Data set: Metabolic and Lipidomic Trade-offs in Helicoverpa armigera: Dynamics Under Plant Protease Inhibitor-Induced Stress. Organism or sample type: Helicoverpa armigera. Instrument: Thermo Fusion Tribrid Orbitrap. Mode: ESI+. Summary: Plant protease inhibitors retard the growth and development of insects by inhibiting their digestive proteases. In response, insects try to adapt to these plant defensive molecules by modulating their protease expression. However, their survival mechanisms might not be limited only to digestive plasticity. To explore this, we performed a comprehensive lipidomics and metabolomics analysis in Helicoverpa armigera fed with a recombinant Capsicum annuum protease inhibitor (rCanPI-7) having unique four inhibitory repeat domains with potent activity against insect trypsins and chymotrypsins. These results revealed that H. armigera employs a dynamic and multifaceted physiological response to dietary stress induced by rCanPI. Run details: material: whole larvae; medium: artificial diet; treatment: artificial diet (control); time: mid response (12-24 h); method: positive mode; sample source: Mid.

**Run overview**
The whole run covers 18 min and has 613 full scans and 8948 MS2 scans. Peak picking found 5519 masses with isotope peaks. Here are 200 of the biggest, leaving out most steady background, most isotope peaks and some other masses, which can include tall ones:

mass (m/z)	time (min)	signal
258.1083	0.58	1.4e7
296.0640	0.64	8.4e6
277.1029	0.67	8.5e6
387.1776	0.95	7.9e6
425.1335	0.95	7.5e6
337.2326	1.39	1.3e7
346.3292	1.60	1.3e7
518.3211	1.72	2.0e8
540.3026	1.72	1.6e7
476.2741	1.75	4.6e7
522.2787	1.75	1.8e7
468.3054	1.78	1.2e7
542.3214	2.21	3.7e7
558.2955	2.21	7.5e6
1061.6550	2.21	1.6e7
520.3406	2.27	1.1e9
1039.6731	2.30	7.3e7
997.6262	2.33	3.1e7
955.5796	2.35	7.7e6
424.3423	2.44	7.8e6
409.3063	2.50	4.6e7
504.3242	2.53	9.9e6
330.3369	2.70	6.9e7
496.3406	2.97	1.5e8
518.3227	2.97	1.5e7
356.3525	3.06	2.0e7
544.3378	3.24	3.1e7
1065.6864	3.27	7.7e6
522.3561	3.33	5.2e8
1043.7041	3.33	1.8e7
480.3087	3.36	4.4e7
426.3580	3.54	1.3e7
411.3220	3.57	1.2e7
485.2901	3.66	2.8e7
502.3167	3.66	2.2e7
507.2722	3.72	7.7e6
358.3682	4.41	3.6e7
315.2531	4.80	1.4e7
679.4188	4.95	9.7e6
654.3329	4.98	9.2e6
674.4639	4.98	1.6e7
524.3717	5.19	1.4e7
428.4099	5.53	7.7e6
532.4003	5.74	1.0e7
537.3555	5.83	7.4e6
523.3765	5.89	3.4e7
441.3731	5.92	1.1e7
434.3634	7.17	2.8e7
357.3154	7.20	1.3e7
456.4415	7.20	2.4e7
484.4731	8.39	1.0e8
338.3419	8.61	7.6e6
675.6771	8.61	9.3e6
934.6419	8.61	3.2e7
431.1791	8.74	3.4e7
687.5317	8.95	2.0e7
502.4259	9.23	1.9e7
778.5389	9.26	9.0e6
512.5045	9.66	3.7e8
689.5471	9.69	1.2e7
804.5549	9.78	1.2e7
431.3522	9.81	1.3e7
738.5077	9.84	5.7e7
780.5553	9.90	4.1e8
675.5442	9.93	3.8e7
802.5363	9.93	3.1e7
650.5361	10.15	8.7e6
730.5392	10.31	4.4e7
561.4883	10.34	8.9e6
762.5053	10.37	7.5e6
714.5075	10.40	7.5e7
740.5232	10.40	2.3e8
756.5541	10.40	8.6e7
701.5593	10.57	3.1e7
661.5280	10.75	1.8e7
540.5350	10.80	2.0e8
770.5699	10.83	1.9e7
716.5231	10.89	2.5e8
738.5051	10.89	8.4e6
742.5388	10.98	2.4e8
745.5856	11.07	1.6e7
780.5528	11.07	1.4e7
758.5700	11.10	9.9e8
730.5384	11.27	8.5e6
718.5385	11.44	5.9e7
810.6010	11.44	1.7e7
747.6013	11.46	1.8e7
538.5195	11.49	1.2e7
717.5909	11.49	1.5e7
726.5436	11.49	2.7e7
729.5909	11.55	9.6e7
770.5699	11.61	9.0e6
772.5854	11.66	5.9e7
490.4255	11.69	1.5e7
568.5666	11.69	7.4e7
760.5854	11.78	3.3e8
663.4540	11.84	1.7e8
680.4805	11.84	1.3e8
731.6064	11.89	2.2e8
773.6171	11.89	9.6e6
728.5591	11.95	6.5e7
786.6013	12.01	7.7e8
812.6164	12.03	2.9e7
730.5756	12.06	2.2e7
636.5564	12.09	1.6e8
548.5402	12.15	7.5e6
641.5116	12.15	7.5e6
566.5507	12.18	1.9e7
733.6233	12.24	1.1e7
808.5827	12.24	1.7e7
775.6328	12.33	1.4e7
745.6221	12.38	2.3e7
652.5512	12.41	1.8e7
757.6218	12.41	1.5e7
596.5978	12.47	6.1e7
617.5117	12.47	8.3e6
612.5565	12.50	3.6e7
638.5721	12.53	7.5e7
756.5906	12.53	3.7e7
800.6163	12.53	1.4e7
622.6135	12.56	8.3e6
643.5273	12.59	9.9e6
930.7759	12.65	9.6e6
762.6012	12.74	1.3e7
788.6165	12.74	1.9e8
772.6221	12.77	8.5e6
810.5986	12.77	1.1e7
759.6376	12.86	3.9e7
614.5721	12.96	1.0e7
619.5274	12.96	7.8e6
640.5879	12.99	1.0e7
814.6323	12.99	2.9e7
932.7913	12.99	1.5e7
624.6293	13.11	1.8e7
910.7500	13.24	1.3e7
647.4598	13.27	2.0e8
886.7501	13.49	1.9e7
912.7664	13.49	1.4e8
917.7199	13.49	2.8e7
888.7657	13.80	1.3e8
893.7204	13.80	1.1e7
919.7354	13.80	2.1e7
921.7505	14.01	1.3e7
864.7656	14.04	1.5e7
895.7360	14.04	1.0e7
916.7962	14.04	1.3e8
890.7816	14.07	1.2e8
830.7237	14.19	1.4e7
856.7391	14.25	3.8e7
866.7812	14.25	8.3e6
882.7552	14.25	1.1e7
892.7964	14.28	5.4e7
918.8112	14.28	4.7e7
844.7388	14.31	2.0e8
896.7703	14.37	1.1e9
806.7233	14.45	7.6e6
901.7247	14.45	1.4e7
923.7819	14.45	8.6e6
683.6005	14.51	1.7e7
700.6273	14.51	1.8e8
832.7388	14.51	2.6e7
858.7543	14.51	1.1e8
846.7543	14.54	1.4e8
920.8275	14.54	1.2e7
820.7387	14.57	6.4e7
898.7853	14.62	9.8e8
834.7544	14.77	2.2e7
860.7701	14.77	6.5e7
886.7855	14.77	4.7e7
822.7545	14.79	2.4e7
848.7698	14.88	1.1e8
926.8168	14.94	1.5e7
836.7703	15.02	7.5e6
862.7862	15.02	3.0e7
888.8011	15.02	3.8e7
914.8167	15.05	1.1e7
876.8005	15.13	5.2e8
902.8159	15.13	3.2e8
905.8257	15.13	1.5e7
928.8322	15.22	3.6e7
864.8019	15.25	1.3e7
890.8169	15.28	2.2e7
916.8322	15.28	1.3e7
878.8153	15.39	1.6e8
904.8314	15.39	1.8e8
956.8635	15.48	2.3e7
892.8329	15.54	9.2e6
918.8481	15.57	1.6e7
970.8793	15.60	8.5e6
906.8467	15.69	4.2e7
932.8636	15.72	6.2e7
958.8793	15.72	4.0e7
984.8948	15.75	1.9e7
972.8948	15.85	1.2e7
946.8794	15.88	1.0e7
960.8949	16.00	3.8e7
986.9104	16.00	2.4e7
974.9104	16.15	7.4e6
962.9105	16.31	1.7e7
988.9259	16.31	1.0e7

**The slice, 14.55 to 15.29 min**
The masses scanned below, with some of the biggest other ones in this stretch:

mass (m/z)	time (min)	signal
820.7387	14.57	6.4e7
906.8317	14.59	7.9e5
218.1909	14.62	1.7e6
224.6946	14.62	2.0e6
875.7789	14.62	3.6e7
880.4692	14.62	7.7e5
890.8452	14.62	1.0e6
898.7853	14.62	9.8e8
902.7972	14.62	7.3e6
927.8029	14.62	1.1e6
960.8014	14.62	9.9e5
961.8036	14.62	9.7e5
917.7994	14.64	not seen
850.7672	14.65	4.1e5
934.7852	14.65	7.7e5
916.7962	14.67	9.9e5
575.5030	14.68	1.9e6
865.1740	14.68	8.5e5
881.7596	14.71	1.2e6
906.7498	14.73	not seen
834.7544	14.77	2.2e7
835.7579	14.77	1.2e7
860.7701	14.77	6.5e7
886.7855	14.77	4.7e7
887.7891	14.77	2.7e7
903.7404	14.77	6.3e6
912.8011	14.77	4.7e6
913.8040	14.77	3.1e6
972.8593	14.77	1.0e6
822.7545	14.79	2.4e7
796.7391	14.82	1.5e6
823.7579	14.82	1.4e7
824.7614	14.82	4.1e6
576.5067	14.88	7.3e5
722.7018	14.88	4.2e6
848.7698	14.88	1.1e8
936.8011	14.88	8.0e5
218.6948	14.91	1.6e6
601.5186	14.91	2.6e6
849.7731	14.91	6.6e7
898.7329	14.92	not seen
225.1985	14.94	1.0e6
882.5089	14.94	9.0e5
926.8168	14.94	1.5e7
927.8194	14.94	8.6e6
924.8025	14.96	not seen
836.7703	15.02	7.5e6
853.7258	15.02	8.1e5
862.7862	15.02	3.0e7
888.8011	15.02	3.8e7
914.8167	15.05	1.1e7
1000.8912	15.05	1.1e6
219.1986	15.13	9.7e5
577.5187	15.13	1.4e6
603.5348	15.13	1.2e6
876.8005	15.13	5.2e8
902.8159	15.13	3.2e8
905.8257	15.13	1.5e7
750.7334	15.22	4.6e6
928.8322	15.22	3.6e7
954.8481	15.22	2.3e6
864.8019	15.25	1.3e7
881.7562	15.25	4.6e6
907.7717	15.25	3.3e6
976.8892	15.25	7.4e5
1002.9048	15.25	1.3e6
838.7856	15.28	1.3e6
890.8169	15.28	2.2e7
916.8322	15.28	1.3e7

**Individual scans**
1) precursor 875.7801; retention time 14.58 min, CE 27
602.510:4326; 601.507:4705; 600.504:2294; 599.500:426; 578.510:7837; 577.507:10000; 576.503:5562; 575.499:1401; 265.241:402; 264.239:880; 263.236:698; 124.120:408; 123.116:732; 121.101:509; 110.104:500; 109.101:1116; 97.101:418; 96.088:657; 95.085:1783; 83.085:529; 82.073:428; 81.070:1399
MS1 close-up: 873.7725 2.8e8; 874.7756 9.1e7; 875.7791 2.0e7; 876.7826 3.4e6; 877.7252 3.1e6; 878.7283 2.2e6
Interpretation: Best ion formula, uncertain: C54H103N2O6+. (p = 0.55).
Candidates for C54H99NO6 [M+NH4]+, with the chance of each: CCCCCC=CCC=CCCCCCCCC(=O)OC(COC(=O)CCCCCCCC=CCCCCCCCN)COC(=O)CCCCCCCCCCCCCCC (in silico) (0.07); CCCCCC=CCC=CCCCCCCCC(=O)OCC(COC(=O)CCCCCCCC=CCCCCCCCN)OC(=O)CCCCCCCCCCCCCCC (in silico) (0.04); something else (0.89)
Peak formulas, by exact mass: 602.510: C38H68NO4+; 578.510: C36H68NO4+; 263.236: C18H31O+; 123.116: C9H15+; 121.101: C9H13+; 109.101: C8H13+; 97.101: C7H13+; 95.085: C7H11+; 83.085: C6H11+; 81.070: C6H9+

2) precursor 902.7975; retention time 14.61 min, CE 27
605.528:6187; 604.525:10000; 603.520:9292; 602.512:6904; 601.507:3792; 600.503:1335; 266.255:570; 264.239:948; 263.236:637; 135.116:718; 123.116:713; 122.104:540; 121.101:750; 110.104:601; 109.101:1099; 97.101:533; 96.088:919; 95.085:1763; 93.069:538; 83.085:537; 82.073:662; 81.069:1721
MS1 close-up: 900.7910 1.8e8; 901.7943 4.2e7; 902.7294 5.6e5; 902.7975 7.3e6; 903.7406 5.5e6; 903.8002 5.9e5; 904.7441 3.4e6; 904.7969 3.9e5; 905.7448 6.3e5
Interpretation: Low-mass fragments fit 135.116 C10H15+, 123.116 C9H15+, 121.101 C9H13+, 109.101 C8H13+, 97.101 C7H13+, 95.085 C7H11+, 93.069 C7H9+, 83.085 C6H11+, 81.069 C6H9+.

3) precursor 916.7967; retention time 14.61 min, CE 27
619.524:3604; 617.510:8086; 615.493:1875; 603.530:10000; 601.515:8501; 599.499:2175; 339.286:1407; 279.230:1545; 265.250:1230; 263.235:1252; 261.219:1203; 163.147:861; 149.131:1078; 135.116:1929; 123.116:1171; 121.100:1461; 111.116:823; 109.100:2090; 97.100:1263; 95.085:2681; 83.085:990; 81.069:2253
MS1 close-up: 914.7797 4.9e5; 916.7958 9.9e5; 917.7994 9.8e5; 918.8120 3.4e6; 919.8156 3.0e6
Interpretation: Best ion formula, uncertain: C57H106NO7+.
Peak formulas, by exact mass: 619.524: C39H71O5+; 617.510: C39H69O5+; 615.493: C39H67O5+; 603.530: C39H71O4+; 601.515: C39H69O4+; 599.499: C39H67O4+; 279.230: C18H31O2+; 265.250: C18H33O+; 263.235: C18H31O+; 261.219: C18H29O+; 163.147: C12H19+; 149.131: C11H17+; 135.116: C10H15+; 123.116: C9H15+; 121.100: C9H13+; 111.116: C8H15+; 109.100: C8H13+; 97.100: C7H13+; 95.085: C7H11+; 83.085: C6H11+; 81.069: C6H9+

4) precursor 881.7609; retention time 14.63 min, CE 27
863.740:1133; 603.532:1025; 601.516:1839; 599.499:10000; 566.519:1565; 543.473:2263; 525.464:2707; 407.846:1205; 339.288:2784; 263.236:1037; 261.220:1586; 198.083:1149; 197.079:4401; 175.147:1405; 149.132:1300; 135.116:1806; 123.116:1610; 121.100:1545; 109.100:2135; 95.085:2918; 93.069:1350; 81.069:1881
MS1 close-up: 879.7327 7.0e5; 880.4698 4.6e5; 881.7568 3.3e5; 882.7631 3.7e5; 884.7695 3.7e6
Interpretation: Ion C57H101O6+, likely [M+H]+ of C57H100O6; structure open. (p = 0.92). Class: Glycerolipids.
Peak formulas, by exact mass: 603.532: C39H71O4+; 601.516: C39H69O4+; 599.499: C39H67O4+; 543.473: C36H63O3+; 525.464: C36H61O2+; 339.288: C21H39O3+; 263.236: C18H31O+; 261.220: C18H29O+; 197.079: C10H13O4+; 175.147: C13H19+; 149.132: C11H17+; 135.116: C10H15+; 123.116: C9H15+; 121.100: C9H13+; 109.100: C8H13+; 95.085: C7H11+; 93.069: C7H9+; 81.069: C6H9+

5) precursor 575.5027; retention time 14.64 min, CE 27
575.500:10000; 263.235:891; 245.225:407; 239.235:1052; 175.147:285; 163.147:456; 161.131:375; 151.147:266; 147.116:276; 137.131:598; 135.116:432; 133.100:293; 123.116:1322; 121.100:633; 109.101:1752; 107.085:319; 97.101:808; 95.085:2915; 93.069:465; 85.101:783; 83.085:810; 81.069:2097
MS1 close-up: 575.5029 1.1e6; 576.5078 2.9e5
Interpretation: Best ion formula, uncertain: C37H67O4+. The call may need more than this one scan. (p = 0.54).
Peak formulas, by exact mass: 575.500: C37H67O4+ precursor; 263.235: C18H31O+; 245.225: C18H29+; 239.235: C16H31O+; 175.147: C13H19+; 163.147: C12H19+; 161.131: C12H17+; 151.147: C11H19+; 147.116: C11H15+; 137.131: C10H17+; 135.116: C10H15+; 133.100: C10H13+; 123.116: C9H15+; 121.100: C9H13+; 109.101: C8H13+; 107.085: C8H11+; 97.101: C7H13+; 95.085: C7H11+; 93.069: C7H9+; 85.101: C6H13+; 83.085: C6H11+; 81.069: C6H9+

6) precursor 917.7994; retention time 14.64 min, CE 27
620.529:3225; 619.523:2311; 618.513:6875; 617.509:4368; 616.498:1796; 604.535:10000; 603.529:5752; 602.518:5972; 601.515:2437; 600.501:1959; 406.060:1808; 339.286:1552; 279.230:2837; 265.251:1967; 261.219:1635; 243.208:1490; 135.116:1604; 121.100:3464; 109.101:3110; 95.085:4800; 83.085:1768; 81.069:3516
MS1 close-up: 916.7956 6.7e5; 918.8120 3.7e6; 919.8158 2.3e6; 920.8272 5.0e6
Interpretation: Ion formula C57H106NO7+; adduct and structure open. What was isolated is the M+1 isotope of that ion.

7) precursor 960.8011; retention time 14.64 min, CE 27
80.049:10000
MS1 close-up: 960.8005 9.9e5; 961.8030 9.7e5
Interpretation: Best ion formula, uncertain: C62H106NO6+. (p = 0.73)

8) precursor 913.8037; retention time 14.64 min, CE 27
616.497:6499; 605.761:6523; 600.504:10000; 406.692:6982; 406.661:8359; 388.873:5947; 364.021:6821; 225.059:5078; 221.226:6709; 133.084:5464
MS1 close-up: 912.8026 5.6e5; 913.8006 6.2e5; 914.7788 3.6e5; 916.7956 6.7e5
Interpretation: Ion formula C58H106NO6+; adduct and structure open. What was isolated is the M+1 isotope of that ion.

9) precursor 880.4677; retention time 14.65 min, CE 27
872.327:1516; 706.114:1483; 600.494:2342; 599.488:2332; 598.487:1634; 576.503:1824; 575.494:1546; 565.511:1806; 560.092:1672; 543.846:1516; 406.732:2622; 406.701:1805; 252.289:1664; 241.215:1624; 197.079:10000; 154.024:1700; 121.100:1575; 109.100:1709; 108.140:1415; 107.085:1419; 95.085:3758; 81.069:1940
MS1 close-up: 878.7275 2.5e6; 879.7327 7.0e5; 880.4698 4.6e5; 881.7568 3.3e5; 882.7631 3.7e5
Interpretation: Low-mass fragments fit 121.100 C9H13+, 109.100 C8H13+, 107.085 C8H11+, 95.085 C7H11+, 81.069 C6H9+.

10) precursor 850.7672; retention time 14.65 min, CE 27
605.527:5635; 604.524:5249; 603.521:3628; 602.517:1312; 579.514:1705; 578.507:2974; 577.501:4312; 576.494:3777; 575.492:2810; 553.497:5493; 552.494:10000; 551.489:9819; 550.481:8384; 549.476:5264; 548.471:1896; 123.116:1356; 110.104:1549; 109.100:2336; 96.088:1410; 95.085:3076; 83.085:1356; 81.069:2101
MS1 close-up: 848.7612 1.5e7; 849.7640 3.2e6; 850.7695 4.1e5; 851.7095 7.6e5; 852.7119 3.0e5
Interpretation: Low-mass fragments fit 123.116 C9H15+, 109.100 C8H13+, 95.085 C7H11+, 83.085 C6H11+, 81.069 C6H9+.

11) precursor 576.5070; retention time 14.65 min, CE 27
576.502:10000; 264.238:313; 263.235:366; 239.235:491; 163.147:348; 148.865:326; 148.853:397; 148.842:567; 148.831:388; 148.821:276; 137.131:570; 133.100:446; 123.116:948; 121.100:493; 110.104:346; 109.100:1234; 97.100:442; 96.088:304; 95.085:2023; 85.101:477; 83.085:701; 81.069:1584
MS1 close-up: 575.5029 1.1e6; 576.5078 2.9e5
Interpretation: Best ion formula, uncertain: C37H67O4+.

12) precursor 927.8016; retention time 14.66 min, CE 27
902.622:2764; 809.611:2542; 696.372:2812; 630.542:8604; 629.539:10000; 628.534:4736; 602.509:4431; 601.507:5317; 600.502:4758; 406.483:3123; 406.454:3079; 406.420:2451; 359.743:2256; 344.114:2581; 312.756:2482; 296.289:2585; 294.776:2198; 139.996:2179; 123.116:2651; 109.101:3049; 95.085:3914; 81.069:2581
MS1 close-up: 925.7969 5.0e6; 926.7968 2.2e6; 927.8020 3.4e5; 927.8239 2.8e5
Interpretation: Ion formula C59H107O7+; adduct and structure open. Another ion of the same compound would help confirm this.

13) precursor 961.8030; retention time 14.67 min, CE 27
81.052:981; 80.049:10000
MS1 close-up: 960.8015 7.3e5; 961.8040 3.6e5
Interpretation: Best ion formula, uncertain: C62H106NO6+. What was isolated is the M+1 isotope of that ion. (p = 0.71)

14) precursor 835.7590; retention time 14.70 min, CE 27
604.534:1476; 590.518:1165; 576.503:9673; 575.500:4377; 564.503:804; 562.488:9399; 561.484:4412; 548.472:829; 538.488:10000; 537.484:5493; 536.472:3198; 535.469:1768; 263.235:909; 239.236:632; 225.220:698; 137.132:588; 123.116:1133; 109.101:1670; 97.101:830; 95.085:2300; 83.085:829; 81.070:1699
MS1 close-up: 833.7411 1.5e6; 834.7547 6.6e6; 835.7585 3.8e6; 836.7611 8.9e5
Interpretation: Ion formula C52H100NO6+; adduct and structure open. What was isolated is the M+1 isotope of that ion.

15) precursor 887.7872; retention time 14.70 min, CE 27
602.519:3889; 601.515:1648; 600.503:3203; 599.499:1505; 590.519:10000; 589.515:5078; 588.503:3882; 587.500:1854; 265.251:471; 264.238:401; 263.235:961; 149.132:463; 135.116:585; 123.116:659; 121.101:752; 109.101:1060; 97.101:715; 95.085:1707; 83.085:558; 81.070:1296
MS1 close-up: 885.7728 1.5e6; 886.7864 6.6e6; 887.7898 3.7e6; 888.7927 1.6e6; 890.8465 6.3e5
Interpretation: Ion formula C56H104NO6+; adduct and structure open. What was isolated is the M+1 isotope of that ion.

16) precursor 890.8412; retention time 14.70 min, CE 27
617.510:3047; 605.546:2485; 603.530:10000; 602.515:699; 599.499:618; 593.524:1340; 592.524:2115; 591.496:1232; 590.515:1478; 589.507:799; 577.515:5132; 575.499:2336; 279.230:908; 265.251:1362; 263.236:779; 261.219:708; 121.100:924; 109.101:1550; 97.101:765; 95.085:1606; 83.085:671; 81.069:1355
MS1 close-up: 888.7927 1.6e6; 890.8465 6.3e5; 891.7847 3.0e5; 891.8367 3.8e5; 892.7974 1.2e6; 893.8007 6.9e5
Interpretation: Low-mass fragments fit 121.100 C9H13+, 109.101 C8H13+, 97.101 C7H13+, 95.085 C7H11+, 83.085 C6H11+, 81.069 C6H9+.

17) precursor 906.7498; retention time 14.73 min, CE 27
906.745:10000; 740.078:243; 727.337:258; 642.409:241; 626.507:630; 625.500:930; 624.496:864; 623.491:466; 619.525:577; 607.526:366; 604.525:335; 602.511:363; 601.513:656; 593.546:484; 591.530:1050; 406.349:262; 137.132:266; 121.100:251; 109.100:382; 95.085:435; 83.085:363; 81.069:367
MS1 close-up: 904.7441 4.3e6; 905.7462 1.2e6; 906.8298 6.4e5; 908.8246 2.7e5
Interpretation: Best ion formula, uncertain: C56H101NNaO6+. Another ion of the same compound would help confirm this. (p = 0.81).
Peak formulas, by exact mass: 906.745: C56H101NNaO6+ precursor; 626.507: C38H69NNaO4+; 625.500: C38H68NNaO4+•; 624.496: C40H66NO4+; 602.511: C38H68NO4+; 601.513: C37H70NaO4+; 137.132: C10H17+; 121.100: C9H13+; 109.100: C8H13+; 95.085: C7H11+; 83.085: C6H11+; 81.069: C6H9+

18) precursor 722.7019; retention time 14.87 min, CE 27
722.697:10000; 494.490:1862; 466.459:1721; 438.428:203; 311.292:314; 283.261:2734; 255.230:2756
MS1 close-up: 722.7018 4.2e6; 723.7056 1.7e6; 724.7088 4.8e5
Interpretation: Best ion formula, uncertain: C46H92NO4+. (p = 0.53).
Peak formulas, by exact mass: 722.697: C46H92NO4+ precursor; 494.490: C32H64NO2+; 466.459: C30H60NO2+; 438.428: C28H56NO2+; 311.292: C20H39O2+; 283.261: C18H35O2+; 255.230: C16H31O2+

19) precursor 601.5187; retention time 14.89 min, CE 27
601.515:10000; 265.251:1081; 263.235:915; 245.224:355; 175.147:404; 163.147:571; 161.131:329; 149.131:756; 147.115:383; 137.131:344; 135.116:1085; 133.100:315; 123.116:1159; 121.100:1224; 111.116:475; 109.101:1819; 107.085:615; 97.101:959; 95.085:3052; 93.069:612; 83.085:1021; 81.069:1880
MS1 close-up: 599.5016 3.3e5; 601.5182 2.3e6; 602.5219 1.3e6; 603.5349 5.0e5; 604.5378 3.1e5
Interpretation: Ion formula C39H69O4+; adduct and structure open. (p = 1.00). Class: Glycerolipids.
Peak formulas, by exact mass: 601.515: C39H69O4+ precursor; 265.251: C18H33O+; 263.235: C18H31O+; 245.224: C18H29+; 175.147: C13H19+; 163.147: C12H19+; 161.131: C12H17+; 149.131: C11H17+; 147.115: C11H15+; 137.131: C10H17+; 135.116: C10H15+; 133.100: C10H13+; 123.116: C9H15+; 121.100: C9H13+; 111.116: C8H15+; 109.101: C8H13+; 107.085: C8H11+; 97.101: C7H13+; 95.085: C7H11+; 93.069: C7H9+; 83.085: C6H11+; 81.069: C6H9+

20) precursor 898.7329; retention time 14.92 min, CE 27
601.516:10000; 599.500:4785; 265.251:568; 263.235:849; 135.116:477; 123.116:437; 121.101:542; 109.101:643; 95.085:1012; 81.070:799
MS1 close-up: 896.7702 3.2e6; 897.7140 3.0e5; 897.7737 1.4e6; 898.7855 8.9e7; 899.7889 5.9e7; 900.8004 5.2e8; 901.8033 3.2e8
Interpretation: Low-mass fragments fit 121.101 C9H13+, 109.101 C8H13+, 95.085 C7H11+, 81.070 C6H9+.

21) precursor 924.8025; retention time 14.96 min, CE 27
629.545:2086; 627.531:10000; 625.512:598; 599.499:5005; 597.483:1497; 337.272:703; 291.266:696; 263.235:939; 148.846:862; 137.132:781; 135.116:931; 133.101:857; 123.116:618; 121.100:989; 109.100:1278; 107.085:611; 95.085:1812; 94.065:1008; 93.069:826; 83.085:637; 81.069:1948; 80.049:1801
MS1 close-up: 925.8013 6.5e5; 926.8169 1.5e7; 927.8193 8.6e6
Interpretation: Lipid: TG 56:6 (C59H102O6, [M+NH4]+). Sum composition; the individual chains are not resolved.
Peak formulas, by exact mass: 629.545: C41H73O4+; 627.531: C41H71O4+; 599.499: C39H67O4+; 597.483: C39H65O4+; 337.272: C21H37O3+; 291.266: C20H35O+; 263.235: C18H31O+; 137.132: C10H17+; 135.116: C10H15+; 133.101: C10H13+; 123.116: C9H15+; 121.100: C9H13+; 109.100: C8H13+; 107.085: C8H11+; 95.085: C7H11+; 94.065: C6H8N+; 93.069: C7H9+; 83.085: C6H11+; 81.069: C6H9+; 80.049: C5H6N+

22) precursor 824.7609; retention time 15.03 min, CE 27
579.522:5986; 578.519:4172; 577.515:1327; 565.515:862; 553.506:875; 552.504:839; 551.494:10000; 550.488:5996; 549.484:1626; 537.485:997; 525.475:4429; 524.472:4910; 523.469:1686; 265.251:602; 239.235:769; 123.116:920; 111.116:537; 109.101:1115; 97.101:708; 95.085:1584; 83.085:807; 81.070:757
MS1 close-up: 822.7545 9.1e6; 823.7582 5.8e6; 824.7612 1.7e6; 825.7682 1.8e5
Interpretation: Best ion formula, uncertain: C51H100NO6+. What was isolated is the M+2 isotope of that ion.

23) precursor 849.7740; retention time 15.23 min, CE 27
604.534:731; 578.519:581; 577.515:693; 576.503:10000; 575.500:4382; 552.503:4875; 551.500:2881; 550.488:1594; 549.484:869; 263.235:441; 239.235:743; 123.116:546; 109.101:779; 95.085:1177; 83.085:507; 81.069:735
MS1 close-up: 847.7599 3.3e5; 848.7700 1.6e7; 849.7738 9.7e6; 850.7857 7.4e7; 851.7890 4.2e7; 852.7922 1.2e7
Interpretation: Ion formula C53H102NO6+; adduct and structure open. What was isolated is the M+1 isotope of that ion.

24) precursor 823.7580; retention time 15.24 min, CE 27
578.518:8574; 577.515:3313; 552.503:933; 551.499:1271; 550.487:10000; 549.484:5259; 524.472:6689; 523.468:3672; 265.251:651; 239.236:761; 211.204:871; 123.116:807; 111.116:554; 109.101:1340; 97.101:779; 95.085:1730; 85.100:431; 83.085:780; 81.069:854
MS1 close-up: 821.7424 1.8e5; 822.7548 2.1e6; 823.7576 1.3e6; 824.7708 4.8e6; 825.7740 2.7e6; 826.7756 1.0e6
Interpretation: Ion formula C51H100NO6+; adduct and structure open. What was isolated is the M+1 isotope of that ion.

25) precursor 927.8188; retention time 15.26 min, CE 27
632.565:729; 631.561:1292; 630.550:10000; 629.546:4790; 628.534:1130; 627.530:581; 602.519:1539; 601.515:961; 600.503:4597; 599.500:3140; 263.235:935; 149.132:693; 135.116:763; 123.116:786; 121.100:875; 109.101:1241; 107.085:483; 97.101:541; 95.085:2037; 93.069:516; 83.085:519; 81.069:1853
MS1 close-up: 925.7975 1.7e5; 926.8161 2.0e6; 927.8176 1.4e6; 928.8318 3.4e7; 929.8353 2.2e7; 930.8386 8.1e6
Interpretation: Ion formula C59H108NO6+; adduct and structure open. What was isolated is the M+1 isotope of that ion.

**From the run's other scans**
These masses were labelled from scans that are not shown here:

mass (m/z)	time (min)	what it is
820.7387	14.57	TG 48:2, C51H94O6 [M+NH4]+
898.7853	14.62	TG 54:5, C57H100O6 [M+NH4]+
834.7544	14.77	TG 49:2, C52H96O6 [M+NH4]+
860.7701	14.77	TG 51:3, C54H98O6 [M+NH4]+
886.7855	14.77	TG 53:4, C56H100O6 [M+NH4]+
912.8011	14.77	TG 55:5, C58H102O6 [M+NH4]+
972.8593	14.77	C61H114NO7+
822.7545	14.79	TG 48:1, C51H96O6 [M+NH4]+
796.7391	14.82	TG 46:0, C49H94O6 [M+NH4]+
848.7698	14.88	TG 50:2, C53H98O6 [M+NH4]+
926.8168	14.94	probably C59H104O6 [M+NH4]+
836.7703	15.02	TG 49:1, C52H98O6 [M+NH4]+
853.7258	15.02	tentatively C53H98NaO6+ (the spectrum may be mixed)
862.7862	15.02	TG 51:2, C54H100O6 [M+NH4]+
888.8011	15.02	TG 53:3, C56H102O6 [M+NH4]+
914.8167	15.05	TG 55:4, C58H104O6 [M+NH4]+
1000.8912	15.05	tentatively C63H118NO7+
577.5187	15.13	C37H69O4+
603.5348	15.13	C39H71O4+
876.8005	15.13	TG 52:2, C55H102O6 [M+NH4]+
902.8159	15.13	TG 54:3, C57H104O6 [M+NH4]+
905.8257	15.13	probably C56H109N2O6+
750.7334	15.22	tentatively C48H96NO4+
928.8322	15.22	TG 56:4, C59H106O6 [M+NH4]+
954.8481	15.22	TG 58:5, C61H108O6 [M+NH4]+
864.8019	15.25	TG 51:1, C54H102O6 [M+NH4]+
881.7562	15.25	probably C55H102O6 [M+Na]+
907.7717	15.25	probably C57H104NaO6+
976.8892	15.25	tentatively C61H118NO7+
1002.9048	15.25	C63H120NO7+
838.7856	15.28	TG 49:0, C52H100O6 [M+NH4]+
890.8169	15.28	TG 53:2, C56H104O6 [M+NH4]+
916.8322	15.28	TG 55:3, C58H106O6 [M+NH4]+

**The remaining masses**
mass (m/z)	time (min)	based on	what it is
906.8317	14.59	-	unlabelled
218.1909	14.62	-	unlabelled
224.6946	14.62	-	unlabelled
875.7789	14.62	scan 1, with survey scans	probably an isotope peak of 872.7703, and not the ion that its scan alone suggests
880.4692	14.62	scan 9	unlabelled
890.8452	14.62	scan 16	unlabelled
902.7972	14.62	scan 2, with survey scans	probably an isotope peak of 898.7853
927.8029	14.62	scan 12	probably C59H107O7+
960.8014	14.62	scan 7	tentatively C62H106NO6+
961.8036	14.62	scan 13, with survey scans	probably an isotope peak of 960.8014
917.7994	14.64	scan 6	perhaps an isotope peak of C57H106NO7+ (not in the survey scan, so doubtful)
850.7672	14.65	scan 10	unlabelled
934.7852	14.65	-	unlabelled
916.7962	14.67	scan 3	tentatively C57H106NO7+
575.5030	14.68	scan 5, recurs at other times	tentatively C37H67O4+ (perhaps background, or a peak's tail)
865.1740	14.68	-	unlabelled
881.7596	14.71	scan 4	probably C57H100O6 [M+H]+
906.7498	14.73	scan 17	tentatively C56H101NNaO6+ (not in the survey scan, so doubtful)
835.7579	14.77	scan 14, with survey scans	probably an isotope peak of 834.7544
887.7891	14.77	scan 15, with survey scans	probably an isotope peak of 886.7855
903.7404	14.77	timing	probably [M+Na]+ of the molecule that gives 881.7596 (C57H100O6)
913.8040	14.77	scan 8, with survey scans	probably an isotope peak of 912.8011
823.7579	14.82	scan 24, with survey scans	probably an isotope peak of 822.7545
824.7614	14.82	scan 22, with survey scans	probably an isotope peak of 822.7545
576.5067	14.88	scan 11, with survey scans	probably an isotope peak of 575.5032
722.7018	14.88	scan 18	tentatively C46H92NO4+
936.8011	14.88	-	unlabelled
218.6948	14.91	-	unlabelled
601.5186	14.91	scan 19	C39H69O4+
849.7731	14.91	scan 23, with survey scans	probably an isotope peak of 848.7698
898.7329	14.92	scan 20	unlabelled
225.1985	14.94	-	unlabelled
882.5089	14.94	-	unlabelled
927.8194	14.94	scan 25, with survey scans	probably an isotope peak of 926.8168
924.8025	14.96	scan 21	TG 56:6, C59H102O6 [M+NH4]+ (not in the survey scan, so doubtful)
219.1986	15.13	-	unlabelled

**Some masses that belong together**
- At 14.71 min, 2 masses probably come from one molecule, C57H100O6: 881.7596 [M+H]+ and 903.7404 [M+Na]+.